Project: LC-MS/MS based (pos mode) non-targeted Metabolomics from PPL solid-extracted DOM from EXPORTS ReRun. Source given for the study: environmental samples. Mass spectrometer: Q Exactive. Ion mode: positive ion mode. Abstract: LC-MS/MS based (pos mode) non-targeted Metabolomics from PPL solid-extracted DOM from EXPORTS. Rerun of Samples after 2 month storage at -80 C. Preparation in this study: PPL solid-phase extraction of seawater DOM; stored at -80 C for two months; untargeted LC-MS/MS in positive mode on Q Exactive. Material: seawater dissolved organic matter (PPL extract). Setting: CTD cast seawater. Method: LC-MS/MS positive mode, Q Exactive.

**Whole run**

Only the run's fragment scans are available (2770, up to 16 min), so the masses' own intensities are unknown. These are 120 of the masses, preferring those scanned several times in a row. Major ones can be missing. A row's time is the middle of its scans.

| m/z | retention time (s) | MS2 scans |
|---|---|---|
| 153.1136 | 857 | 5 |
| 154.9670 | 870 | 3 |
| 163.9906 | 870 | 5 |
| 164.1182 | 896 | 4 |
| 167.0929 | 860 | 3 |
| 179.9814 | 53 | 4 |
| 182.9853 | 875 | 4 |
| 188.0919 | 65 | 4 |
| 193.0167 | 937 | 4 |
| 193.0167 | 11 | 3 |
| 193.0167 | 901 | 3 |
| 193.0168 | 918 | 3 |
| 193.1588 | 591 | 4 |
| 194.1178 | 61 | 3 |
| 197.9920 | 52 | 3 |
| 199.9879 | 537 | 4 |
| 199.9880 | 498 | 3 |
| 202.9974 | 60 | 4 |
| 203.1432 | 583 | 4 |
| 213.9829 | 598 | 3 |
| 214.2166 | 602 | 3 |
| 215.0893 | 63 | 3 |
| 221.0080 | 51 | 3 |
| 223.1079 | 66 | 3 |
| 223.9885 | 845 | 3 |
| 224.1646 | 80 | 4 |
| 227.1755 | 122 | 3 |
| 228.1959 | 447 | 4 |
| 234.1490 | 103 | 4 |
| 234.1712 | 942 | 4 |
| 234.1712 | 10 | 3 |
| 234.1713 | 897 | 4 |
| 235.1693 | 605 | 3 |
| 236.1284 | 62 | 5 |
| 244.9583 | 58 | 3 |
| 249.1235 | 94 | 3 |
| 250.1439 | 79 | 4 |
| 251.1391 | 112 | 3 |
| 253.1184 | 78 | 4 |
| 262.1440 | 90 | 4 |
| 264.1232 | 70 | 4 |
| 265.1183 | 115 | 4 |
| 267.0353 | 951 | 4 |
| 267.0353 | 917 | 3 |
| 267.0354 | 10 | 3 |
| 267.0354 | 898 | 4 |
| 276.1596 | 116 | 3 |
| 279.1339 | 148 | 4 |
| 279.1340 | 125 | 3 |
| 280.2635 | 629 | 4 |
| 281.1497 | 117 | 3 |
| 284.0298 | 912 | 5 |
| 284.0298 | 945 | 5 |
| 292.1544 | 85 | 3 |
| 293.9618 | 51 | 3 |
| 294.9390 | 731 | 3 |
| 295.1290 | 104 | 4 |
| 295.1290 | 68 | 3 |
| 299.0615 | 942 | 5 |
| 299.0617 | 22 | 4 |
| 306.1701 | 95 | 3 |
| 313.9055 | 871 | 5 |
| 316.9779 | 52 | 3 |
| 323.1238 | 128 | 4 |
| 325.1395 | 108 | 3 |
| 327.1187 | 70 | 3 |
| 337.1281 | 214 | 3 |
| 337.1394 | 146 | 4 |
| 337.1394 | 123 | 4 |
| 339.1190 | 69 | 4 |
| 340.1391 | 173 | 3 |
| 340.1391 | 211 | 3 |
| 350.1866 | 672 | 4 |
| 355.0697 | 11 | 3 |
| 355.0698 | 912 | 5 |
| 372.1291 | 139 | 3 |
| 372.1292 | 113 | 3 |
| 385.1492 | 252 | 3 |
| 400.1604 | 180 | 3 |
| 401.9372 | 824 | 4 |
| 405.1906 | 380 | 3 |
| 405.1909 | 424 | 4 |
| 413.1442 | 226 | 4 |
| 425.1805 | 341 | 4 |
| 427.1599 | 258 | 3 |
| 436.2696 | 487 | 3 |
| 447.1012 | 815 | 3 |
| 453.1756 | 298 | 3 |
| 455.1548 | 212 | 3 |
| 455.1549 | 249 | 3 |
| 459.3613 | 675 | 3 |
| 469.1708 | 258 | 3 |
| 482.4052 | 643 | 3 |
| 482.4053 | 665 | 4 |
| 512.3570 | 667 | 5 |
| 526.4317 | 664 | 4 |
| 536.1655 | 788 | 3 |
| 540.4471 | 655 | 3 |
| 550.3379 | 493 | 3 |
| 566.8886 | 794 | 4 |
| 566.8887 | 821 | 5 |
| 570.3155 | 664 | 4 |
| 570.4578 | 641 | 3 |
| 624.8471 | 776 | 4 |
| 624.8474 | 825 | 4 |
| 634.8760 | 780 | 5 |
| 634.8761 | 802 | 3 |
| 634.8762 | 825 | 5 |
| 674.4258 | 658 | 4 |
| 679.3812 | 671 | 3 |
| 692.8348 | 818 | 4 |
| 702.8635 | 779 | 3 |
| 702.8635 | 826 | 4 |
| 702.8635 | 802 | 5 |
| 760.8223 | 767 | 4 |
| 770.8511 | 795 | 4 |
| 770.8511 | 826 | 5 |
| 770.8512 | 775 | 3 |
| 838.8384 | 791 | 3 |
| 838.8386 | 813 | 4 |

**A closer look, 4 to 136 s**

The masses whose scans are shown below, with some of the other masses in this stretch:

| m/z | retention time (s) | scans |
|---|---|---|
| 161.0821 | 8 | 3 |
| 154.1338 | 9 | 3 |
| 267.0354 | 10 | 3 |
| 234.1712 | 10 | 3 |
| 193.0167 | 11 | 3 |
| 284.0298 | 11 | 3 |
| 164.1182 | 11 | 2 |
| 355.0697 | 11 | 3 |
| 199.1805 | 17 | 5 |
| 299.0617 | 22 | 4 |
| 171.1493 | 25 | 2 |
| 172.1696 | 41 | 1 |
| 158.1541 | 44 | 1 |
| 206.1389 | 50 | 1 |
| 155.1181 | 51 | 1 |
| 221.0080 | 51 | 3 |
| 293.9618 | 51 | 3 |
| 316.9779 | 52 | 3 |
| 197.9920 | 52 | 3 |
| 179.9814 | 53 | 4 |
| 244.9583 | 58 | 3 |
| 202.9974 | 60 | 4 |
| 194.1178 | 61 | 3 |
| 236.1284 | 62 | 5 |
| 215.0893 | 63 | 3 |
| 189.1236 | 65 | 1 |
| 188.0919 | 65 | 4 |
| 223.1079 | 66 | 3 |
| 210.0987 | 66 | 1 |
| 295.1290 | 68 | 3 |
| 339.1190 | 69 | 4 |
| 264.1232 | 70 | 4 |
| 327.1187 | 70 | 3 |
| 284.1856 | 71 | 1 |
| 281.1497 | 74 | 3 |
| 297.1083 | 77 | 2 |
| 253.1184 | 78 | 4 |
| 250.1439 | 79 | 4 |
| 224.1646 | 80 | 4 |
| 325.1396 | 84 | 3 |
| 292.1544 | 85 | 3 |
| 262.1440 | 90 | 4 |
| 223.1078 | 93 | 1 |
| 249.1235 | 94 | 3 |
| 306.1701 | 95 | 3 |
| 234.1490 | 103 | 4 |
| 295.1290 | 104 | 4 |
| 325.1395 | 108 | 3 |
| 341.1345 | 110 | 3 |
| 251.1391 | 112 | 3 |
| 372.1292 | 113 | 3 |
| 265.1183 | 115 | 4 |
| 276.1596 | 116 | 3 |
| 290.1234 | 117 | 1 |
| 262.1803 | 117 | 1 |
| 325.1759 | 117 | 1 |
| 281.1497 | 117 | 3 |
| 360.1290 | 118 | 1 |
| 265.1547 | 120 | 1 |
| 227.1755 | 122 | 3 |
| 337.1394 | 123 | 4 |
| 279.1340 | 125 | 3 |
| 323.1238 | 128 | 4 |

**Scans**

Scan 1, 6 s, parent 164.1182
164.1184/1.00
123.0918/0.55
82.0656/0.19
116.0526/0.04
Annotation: Ion formula C9H14N3+; adduct and structure open. Confidence 1.00.
Peaks: m/z 82.0656 C5H8N+ (loss of C4H6N2) | m/z 123.0918 C7H11N2+ (loss of C2H3N) | m/z 164.1184 C9H14N3+ precursor

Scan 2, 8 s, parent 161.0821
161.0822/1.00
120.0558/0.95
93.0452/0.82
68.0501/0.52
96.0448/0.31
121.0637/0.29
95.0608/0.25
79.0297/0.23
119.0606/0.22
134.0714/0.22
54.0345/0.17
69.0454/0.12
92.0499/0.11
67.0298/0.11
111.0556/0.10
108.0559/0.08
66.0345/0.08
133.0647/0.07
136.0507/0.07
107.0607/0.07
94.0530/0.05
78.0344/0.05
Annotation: Ion formula C8H9N4+; adduct and structure open. Confidence 1.00.
Peaks: m/z 54.0345 C3H4N+ | m/z 66.0345 C4H4N+ (loss of C4H5N3) | m/z 67.0298 C3H3N2+ (loss of C5H6N2) | m/z 68.0501 C4H6N+ (loss of C4H3N3) | m/z 69.0454 C3H5N2+ (loss of C5H4N2) | m/z 78.0344 C5H4N+ (loss of C3H5N3) | m/z 79.0297 C4H3N2+ (loss of C4H6N2) | m/z 92.0499 C6H6N+ (loss of C2H3N3) | m/z 93.0452 C5H5N2+ (loss of C3H4N2) | m/z 95.0608 C5H7N2+ (loss of C3H2N2) | m/z 107.0607 C6H7N2+ (loss of C2H2N2) | m/z 108.0559 C5H6N3+ (loss of C3H3N) | m/z 119.0606 C7H7N2+ (loss of CH2N2) | m/z 120.0558 C6H6N3+ (loss of C2H3N) | m/z 121.0637 C6H7N3+• | m/z 134.0714 C7H8N3+ (loss of HCN) | m/z 161.0822 C8H9N4+ precursor

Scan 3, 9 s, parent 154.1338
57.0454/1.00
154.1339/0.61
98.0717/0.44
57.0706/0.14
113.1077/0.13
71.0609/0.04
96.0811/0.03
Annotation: Ion C8H16N3+, likely [M+H]+ of C8H15N3; structure open. Confidence 0.90.
Peaks: m/z 57.0454 C2H5N2+ (loss of C6H11N) | m/z 57.0706 C4H9+ (loss of C4H7N3) | m/z 98.0717 C4H8N3+ (loss of C4H8) | m/z 113.1077 C6H13N2+ (loss of C2H3N) | m/z 154.1339 C8H16N3+ precursor

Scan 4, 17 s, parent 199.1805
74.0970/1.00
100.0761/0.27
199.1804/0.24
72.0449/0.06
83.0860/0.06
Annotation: Ion C11H23N2O+, likely [M+H]+ of C11H22N2O; structure open. Confidence 0.96.
Chance of each structure for C11H22N2O [M+H]+: 3-cyclohexyl-1,1-diethylurea, CCN(CC)C(=O)NC1CCCCC1: 0.20 | none of these: 0.80
Peaks: m/z 72.0449 C3H6NO+ | m/z 74.0970 C4H12N+ | m/z 83.0860 C6H11+ | m/z 100.0761 C5H10NO+ (loss of C6H13N) | m/z 199.1804 C11H23N2O+ precursor

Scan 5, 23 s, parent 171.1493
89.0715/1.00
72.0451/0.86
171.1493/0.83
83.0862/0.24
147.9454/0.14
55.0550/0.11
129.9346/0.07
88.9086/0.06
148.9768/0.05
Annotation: Ion C9H19N2O+, likely [M+H]+ of C9H18N2O; structure open. Confidence 0.98.
Chance of each structure for C9H18N2O [M+H]+: 3-Cyclohexyl-1,1-dimethylurea, CN(C)C(=O)NC1CCCCC1: 0.36 | none of these: 0.64
Peaks: m/z 55.0550 C4H7+ | m/z 72.0451 C3H6NO+ (loss of C6H13N) | m/z 83.0862 C6H11+ (loss of C3H8N2O) | m/z 89.0715 C3H9N2O+ (loss of C6H10) | m/z 171.1493 C9H19N2O+ precursor

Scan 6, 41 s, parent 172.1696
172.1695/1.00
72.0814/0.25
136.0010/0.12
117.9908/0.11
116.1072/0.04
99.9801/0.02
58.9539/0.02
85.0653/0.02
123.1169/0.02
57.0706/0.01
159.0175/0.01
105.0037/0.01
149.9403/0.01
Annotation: Ion C10H22NO+, likely [M+H]+ of C10H21NO; structure open. Confidence 0.98.
Chance of each structure for C10H21NO [M+H]+: 1,2,2,6,6-Pentamethylpiperidin-4-ol, CN1C(C)(C)CC(O)CC1(C)C: 0.43 | none of these: 0.57
Peaks: m/z 57.0706 C4H9+ | m/z 72.0814 C4H10N+ | m/z 85.0653 C5H9O+ (loss of C5H13N) | m/z 116.1072 C6H14NO+ (loss of C4H8) | m/z 123.1169 C9H15+ | m/z 172.1695 C10H22NO+ precursor

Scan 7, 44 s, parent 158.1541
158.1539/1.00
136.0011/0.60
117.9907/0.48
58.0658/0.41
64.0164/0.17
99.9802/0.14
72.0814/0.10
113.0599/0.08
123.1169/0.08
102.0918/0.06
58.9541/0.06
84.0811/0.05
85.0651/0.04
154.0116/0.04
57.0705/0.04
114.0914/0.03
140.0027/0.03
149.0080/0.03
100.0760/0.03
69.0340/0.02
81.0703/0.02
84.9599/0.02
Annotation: Ion formula probably C9H20NO+.

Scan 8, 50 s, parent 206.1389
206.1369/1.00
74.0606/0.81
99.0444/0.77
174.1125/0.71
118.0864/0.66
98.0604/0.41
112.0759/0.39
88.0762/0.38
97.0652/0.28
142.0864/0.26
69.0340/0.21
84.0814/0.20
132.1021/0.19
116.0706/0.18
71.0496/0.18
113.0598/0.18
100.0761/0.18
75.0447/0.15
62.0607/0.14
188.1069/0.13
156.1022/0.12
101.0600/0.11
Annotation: Ion formula C9H20NO4+; adduct and structure open. Confidence 1.00.
Peaks: m/z 62.0607 C2H8NO+ | m/z 69.0340 C4H5O+ | m/z 71.0496 C4H7O+ | m/z 74.0606 C3H8NO+ | m/z 75.0447 C3H7O2+ | m/z 84.0814 C5H10N+ | m/z 88.0762 C4H10NO+ | m/z 97.0652 C6H9O+ | m/z 98.0604 C5H8NO+ | m/z 99.0444 C5H7O2+ | m/z 100.0761 C5H10NO+ | m/z 101.0600 C5H9O2+ | m/z 112.0759 C6H10NO+ | m/z 113.0598 C6H9O2+ | m/z 116.0706 C5H10NO2+ (loss of C4H10O2) | m/z 118.0864 C5H12NO2+ (loss of C4H8O2) | m/z 132.1021 C6H14NO2+ (loss of C3H6O2) | m/z 142.0864 C7H12NO2+ | m/z 156.1022 C8H14NO2+ | m/z 174.1125 C8H16NO3+ (loss of CH4O)

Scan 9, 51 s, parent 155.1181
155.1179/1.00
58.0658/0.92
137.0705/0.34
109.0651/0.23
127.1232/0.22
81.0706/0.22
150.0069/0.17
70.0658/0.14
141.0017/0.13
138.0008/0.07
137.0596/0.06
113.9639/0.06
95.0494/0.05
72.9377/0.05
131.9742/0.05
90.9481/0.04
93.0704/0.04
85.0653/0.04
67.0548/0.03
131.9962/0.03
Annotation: Ion formula C8H15N2O+; adduct and structure open. Confidence 0.97.
Peaks: m/z 58.0658 C3H8N+ (loss of C5H7NO) | m/z 70.0658 C4H8N+ (loss of C4H7NO) | m/z 81.0706 C6H9+ (loss of C2H6N2O) | m/z 93.0704 C7H9+ (loss of CH6N2O) | m/z 95.0494 C6H7O+ (loss of C2H8N2) | m/z 109.0651 C7H9O+ (loss of CH6N2) | m/z 127.1232 C7H15N2+ (loss of CO) | m/z 155.1179 C8H15N2O+ precursor

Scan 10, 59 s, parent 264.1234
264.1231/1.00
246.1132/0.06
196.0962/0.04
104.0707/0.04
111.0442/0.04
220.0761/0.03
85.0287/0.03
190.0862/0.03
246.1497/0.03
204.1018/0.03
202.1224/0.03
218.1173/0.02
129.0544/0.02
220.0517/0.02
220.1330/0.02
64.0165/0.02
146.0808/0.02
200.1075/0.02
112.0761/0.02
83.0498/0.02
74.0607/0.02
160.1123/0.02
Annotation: Ion formula C14H18NO4+; adduct and structure open. Confidence 0.98.
Peaks: m/z 74.0607 C3H8NO+ | m/z 83.0498 C5H7O+ | m/z 85.0287 C4H5O2+ | m/z 104.0707 C4H10NO2+ | m/z 111.0442 C6H7O2+ | m/z 112.0761 C6H10NO+ | m/z 129.0544 C6H9O3+ | m/z 146.0808 C6H12NO3+ | m/z 160.1123 C11H14N+ | m/z 190.0862 C11H12NO2+ (loss of C3H6O2) | m/z 200.1075 C13H14NO+ (loss of CH2O2 + H2O) | m/z 202.1224 C13H16NO+ (loss of CH2O3) | m/z 204.1018 C12H14NO2+ (loss of C2H4O2) | m/z 220.1330 C13H18NO2+ (loss of CO2) | m/z 246.1132 C14H16NO3+ (loss of H2O) | m/z 264.1231 C14H18NO4+ precursor

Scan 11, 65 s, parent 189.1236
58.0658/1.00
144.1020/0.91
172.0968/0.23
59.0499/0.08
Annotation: Ion formula C8H17N2O3+; adduct and structure open. Confidence 1.00.
Peaks: m/z 58.0658 C3H8N+ | m/z 59.0499 C3H7O+ | m/z 144.1020 C7H14NO2+ (loss of CH3NO) | m/z 172.0968 C8H14NO3+ (loss of NH3)

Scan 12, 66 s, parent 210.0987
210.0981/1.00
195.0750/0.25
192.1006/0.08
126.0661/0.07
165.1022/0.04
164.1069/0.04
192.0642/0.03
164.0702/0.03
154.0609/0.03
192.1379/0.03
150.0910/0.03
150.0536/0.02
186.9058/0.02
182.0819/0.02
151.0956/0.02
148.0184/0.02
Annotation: Ion C8H12N5O2+, likely [M+H]+ of C8H11N5O2; structure open. Confidence 0.94. Class: Imidazopyrimidines.
Chance of each structure for C8H11N5O2 [M+H]+: 8-hydroxy-6-imino-1,3,9-trimethylpurin-2-one, Cn1c(=N)c2nc(O)n(C)c2n(C)c1=O: 0.08 | 2-amino-6-methoxy-7,9-dimethylpurin-8-one, COc1nc(N)nc2c1n(C)c(=O)n2C: 0.06 | 8-Aminocaffeine, Cn1c(=O)c2c(nc(N)n2C)n(C)c1=O: 0.04 | Cn1c(=O)c2c(nc(O)n2C)n(C)c1=N (in silico): 0.03 | none of these: 0.79
Peaks: m/z 126.0661 C5H8N3O+ (loss of C3H4N2O) | m/z 150.0910 C7H10N4+• | m/z 154.0609 C6H8N3O2+ (loss of C2H4N2) | m/z 164.0702 C7H8N4O+• | m/z 165.1022 C7H11N5+• | m/z 192.0642 C8H8N4O2+• | m/z 195.0750 C7H9N5O2+• | m/z 210.0981 C8H12N5O2+ precursor

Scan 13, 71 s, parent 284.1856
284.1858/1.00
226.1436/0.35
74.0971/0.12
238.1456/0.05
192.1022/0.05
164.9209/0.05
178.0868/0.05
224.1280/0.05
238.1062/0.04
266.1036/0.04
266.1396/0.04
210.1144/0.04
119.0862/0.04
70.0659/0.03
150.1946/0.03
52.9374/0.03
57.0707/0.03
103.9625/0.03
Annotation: Ion formula C15H26NO4+; adduct and structure open. Another ion of the same compound would help confirm this. Confidence 0.96.
Peaks: m/z 57.0707 C4H9+ | m/z 70.0659 C4H8N+ | m/z 74.0971 C4H12N+ | m/z 119.0862 C9H11+ | m/z 224.1280 C12H18NO3+ (loss of C3H8O) | m/z 226.1436 C12H20NO3+ (loss of C3H6O) | m/z 284.1858 C15H26NO4+ precursor

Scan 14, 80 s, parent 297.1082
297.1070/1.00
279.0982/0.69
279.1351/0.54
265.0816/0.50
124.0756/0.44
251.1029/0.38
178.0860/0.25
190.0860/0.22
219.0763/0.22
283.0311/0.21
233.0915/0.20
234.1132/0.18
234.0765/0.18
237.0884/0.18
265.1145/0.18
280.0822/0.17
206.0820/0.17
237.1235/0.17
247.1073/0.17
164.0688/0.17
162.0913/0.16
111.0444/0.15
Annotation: Ion formula C13H17N2O6+; adduct and structure open. Confidence 0.98.
Peaks: m/z 111.0444 C6H7O2+ | m/z 124.0756 C7H10NO+ | m/z 162.0913 C10H12NO+ | m/z 178.0860 C10H12NO2+ | m/z 190.0860 C11H12NO2+ | m/z 206.0820 C11H12NO3+ (loss of C2H5NO3) | m/z 219.0763 C11H11N2O3+ (loss of C2H6O3) | m/z 234.0765 C12H12NO4+ (loss of CH5NO2) | m/z 237.0884 C11H13N2O4+ (loss of C2H4O2) | m/z 251.1029 C12H15N2O4+ (loss of CH2O2) | m/z 279.0982 C13H15N2O5+ (loss of H2O) | m/z 280.0822 C13H14NO6+ (loss of NH3) | m/z 297.1070 C13H17N2O6+ precursor

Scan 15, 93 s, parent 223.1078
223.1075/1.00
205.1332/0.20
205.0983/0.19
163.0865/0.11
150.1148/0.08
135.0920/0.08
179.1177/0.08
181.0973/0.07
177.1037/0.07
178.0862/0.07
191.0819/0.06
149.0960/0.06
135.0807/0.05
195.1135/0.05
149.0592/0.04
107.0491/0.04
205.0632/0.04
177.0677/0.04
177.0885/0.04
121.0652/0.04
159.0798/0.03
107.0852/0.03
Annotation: Ion formula C11H15N2O3+; adduct and structure open. Confidence 0.98.
Peaks: m/z 107.0491 C7H7O+ | m/z 107.0852 C8H11+ | m/z 121.0652 C8H9O+ | m/z 135.0807 C9H11O+ (loss of C2H4N2O2) | m/z 135.0920 C8H11N2+ (loss of C3H4O3) | m/z 149.0592 C9H9O2+ (loss of C2H6N2O) | m/z 149.0960 C10H13O+ (loss of CH2N2O2) | m/z 150.1148 C9H14N2+• | m/z 163.0865 C9H11N2O+ (loss of C2H4O2) | m/z 177.1037 C10H13N2O+ (loss of CH2O2) | m/z 178.0862 C10H12NO2+ (loss of CH3NO) | m/z 179.1177 C10H15N2O+ (loss of CO2) | m/z 181.0973 C9H13N2O2+ (loss of C2H2O) | m/z 191.0819 C10H11N2O2+ (loss of CH4O) | m/z 195.1135 C10H15N2O2+ (loss of CO) | m/z 205.0983 C11H13N2O2+ (loss of H2O) | m/z 223.1075 C11H15N2O3+ precursor

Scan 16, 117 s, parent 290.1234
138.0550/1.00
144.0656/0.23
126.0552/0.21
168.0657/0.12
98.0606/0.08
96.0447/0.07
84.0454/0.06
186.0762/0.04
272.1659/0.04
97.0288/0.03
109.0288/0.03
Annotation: Ion formula C12H20NO7+; adduct and structure open. Confidence 1.00. Class: Organooxygen compounds.
Peaks: m/z 84.0454 C4H6NO+ | m/z 96.0447 C5H6NO+ | m/z 98.0606 C5H8NO+ | m/z 126.0552 C6H8NO2+ | m/z 138.0550 C7H8NO2+ | m/z 144.0656 C6H10NO3+ | m/z 168.0657 C8H10NO3+ | m/z 186.0762 C8H12NO4+

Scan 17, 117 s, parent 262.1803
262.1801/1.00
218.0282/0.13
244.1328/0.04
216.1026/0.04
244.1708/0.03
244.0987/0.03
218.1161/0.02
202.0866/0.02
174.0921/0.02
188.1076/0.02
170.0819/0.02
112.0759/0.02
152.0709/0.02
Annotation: Ion C16H24NO2+, likely [M+H]+ of C16H23NO2; structure open.

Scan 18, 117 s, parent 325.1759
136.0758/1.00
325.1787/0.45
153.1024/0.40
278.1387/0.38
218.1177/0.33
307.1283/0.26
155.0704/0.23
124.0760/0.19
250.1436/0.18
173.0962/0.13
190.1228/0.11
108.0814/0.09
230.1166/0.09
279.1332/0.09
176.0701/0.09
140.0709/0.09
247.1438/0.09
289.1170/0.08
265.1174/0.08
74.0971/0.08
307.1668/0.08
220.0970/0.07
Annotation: Ion formula C16H25N2O5+; adduct and structure open. Confidence 0.98.
Peaks: m/z 74.0971 C4H12N+ | m/z 108.0814 C7H10N+ | m/z 124.0760 C7H10NO+ | m/z 136.0758 C8H10NO+ | m/z 140.0709 C7H10NO2+ | m/z 153.1024 C8H13N2O+ | m/z 155.0704 C8H11O3+ | m/z 173.0962 C12H13O+ | m/z 190.1228 C12H16NO+ | m/z 218.1177 C13H16NO2+ | m/z 220.0970 C12H14NO3+ | m/z 278.1387 C15H20NO4+ (loss of CH5NO) | m/z 307.1668 C16H23N2O4+ (loss of H2O) | m/z 325.1787 C16H25N2O5+ precursor

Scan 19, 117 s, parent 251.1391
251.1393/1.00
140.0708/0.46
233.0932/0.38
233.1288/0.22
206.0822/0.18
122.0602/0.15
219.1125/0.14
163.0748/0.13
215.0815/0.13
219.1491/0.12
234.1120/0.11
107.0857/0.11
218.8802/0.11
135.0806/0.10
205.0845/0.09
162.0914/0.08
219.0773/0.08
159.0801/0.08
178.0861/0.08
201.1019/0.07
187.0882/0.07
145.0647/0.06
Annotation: Ion formula C13H19N2O3+; adduct and structure open. Confidence 0.99.
Peaks: m/z 107.0857 C8H11+ | m/z 122.0602 C7H8NO+ | m/z 135.0806 C9H11O+ | m/z 140.0708 C7H10NO2+ | m/z 145.0647 C10H9O+ | m/z 159.0801 C11H11O+ (loss of C2H8N2O2) | m/z 162.0914 C10H12NO+ (loss of C3H7NO2) | m/z 178.0861 C10H12NO2+ (loss of C3H7NO) | m/z 206.0822 C11H12NO3+ (loss of C2H7N) | m/z 233.1288 C13H17N2O2+ (loss of H2O) | m/z 251.1393 C13H19N2O3+ precursor

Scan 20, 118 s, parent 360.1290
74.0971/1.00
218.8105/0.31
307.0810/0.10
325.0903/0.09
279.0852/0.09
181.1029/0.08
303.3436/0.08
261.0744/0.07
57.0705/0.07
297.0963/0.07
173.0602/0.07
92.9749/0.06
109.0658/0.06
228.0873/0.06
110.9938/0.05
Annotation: Ion formula C15H22NO9+; adduct and structure open. Another ion of the same compound would help confirm this. Confidence 0.91.
Peaks: m/z 57.0705 C4H9+ | m/z 74.0971 C4H12N+ | m/z 109.0658 C7H9O+ | m/z 173.0602 C11H9O2+ | m/z 228.0873 C10H14NO5+

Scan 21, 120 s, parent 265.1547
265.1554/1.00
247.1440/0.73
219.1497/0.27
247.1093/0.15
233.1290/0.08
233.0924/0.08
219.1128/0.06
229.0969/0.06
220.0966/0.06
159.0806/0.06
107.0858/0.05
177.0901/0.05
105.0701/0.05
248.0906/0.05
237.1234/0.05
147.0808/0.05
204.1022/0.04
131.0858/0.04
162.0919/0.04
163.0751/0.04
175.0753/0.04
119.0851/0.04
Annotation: Ion formula C14H21N2O3+; adduct and structure open. Confidence 0.99.
Peaks: m/z 105.0701 C8H9+ | m/z 107.0858 C8H11+ | m/z 119.0851 C9H11+ | m/z 131.0858 C10H11+ | m/z 147.0808 C10H11O+ | m/z 159.0806 C11H11O+ | m/z 162.0919 C10H12NO+ | m/z 163.0751 C10H11O2+ | m/z 175.0753 C11H11O2+ (loss of C3H10N2O) | m/z 204.1022 C12H14NO2+ (loss of C2H7NO) | m/z 219.1128 C12H15N2O2+ (loss of C2H6O) | m/z 219.1497 C13H19N2O+ (loss of CH2O2) | m/z 220.0966 C12H14NO3+ (loss of C2H7N) | m/z 233.1290 C13H17N2O2+ (loss of CH4O) | m/z 237.1234 C12H17N2O3+ (loss of C2H4) | m/z 247.1440 C14H19N2O2+ (loss of H2O) | m/z 265.1554 C14H21N2O3+ precursor

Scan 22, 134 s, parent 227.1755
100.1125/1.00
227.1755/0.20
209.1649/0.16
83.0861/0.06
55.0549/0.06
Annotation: Ion C12H23N2O2+, likely [M+H]+ of C12H22N2O2; structure open. Confidence 0.84.
Chance of each structure for C12H22N2O2 [M+H]+: 1,8-diazacyclotetradecane-2,7-dione, O=C1CCCCC(=O)NCCCCCCN1: 0.40 | none of these: 0.60
Peaks: m/z 55.0549 C4H7+ | m/z 83.0861 C6H11+ | m/z 100.1125 C6H14N+ | m/z 209.1649 C12H21N2O+ (loss of H2O) | m/z 227.1755 C12H23N2O2+ precursor

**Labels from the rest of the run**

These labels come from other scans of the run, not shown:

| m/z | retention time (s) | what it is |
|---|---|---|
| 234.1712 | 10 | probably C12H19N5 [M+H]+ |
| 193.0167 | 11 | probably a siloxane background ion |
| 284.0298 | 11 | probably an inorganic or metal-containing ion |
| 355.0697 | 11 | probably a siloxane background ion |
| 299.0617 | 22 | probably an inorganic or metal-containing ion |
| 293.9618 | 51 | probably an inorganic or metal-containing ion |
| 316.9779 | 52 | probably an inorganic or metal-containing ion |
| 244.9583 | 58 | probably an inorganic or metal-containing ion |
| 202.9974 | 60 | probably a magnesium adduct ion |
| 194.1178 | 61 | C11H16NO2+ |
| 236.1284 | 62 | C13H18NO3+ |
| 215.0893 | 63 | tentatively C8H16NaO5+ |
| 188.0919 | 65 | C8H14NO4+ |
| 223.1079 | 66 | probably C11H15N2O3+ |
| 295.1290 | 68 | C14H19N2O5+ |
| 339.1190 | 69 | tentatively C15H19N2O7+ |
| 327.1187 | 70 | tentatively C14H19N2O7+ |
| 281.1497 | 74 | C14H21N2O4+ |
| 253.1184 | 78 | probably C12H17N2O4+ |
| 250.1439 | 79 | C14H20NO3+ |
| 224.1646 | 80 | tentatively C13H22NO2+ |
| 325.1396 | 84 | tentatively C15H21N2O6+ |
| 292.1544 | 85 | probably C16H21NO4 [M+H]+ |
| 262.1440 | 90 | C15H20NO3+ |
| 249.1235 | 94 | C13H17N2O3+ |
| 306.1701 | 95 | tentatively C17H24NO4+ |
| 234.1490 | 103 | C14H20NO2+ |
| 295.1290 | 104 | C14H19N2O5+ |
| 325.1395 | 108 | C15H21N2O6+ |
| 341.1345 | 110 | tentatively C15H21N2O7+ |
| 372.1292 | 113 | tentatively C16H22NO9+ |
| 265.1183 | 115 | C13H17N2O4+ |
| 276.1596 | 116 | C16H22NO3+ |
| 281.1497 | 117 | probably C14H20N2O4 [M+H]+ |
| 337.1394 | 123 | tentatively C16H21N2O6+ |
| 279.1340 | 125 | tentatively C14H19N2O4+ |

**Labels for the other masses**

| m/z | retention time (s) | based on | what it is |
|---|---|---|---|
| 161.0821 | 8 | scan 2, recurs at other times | C8H9N4+ (perhaps background, or a peak's tail) |
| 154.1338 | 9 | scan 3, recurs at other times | probably C8H15N3 [M+H]+ (perhaps background, or a peak's tail) |
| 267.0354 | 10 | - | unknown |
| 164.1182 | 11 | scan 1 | C9H14N3+ |
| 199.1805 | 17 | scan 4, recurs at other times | probably C11H22N2O [M+H]+ (perhaps background, or a peak's tail) |
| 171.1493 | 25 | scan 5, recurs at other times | probably C9H18N2O [M+H]+ (perhaps background, or a peak's tail) |
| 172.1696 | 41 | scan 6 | probably C10H21NO [M+H]+ |
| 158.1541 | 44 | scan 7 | tentatively C9H20NO+ |
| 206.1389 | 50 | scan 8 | C9H20NO4+ |
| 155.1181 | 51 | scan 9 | C8H15N2O+ |
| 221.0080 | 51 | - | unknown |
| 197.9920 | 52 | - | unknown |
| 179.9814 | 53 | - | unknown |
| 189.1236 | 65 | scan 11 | C8H17N2O3+ |
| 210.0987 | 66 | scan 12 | probably C8H11N5O2 [M+H]+ |
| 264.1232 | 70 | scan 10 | C14H18NO4+ |
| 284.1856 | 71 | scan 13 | probably C15H26NO4+ |
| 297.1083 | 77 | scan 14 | C13H17N2O6+ |
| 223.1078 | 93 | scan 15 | C11H15N2O3+ |
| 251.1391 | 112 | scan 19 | C13H19N2O3+ |
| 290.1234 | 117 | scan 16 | C12H20NO7+ |
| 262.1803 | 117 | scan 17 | probably C16H23NO2 [M+H]+ |
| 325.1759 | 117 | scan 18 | C16H25N2O5+ |
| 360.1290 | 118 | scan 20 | probably C15H22NO9+ |
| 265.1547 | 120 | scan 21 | C14H21N2O3+ |
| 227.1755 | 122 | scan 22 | probably C12H22N2O2 [M+H]+ |
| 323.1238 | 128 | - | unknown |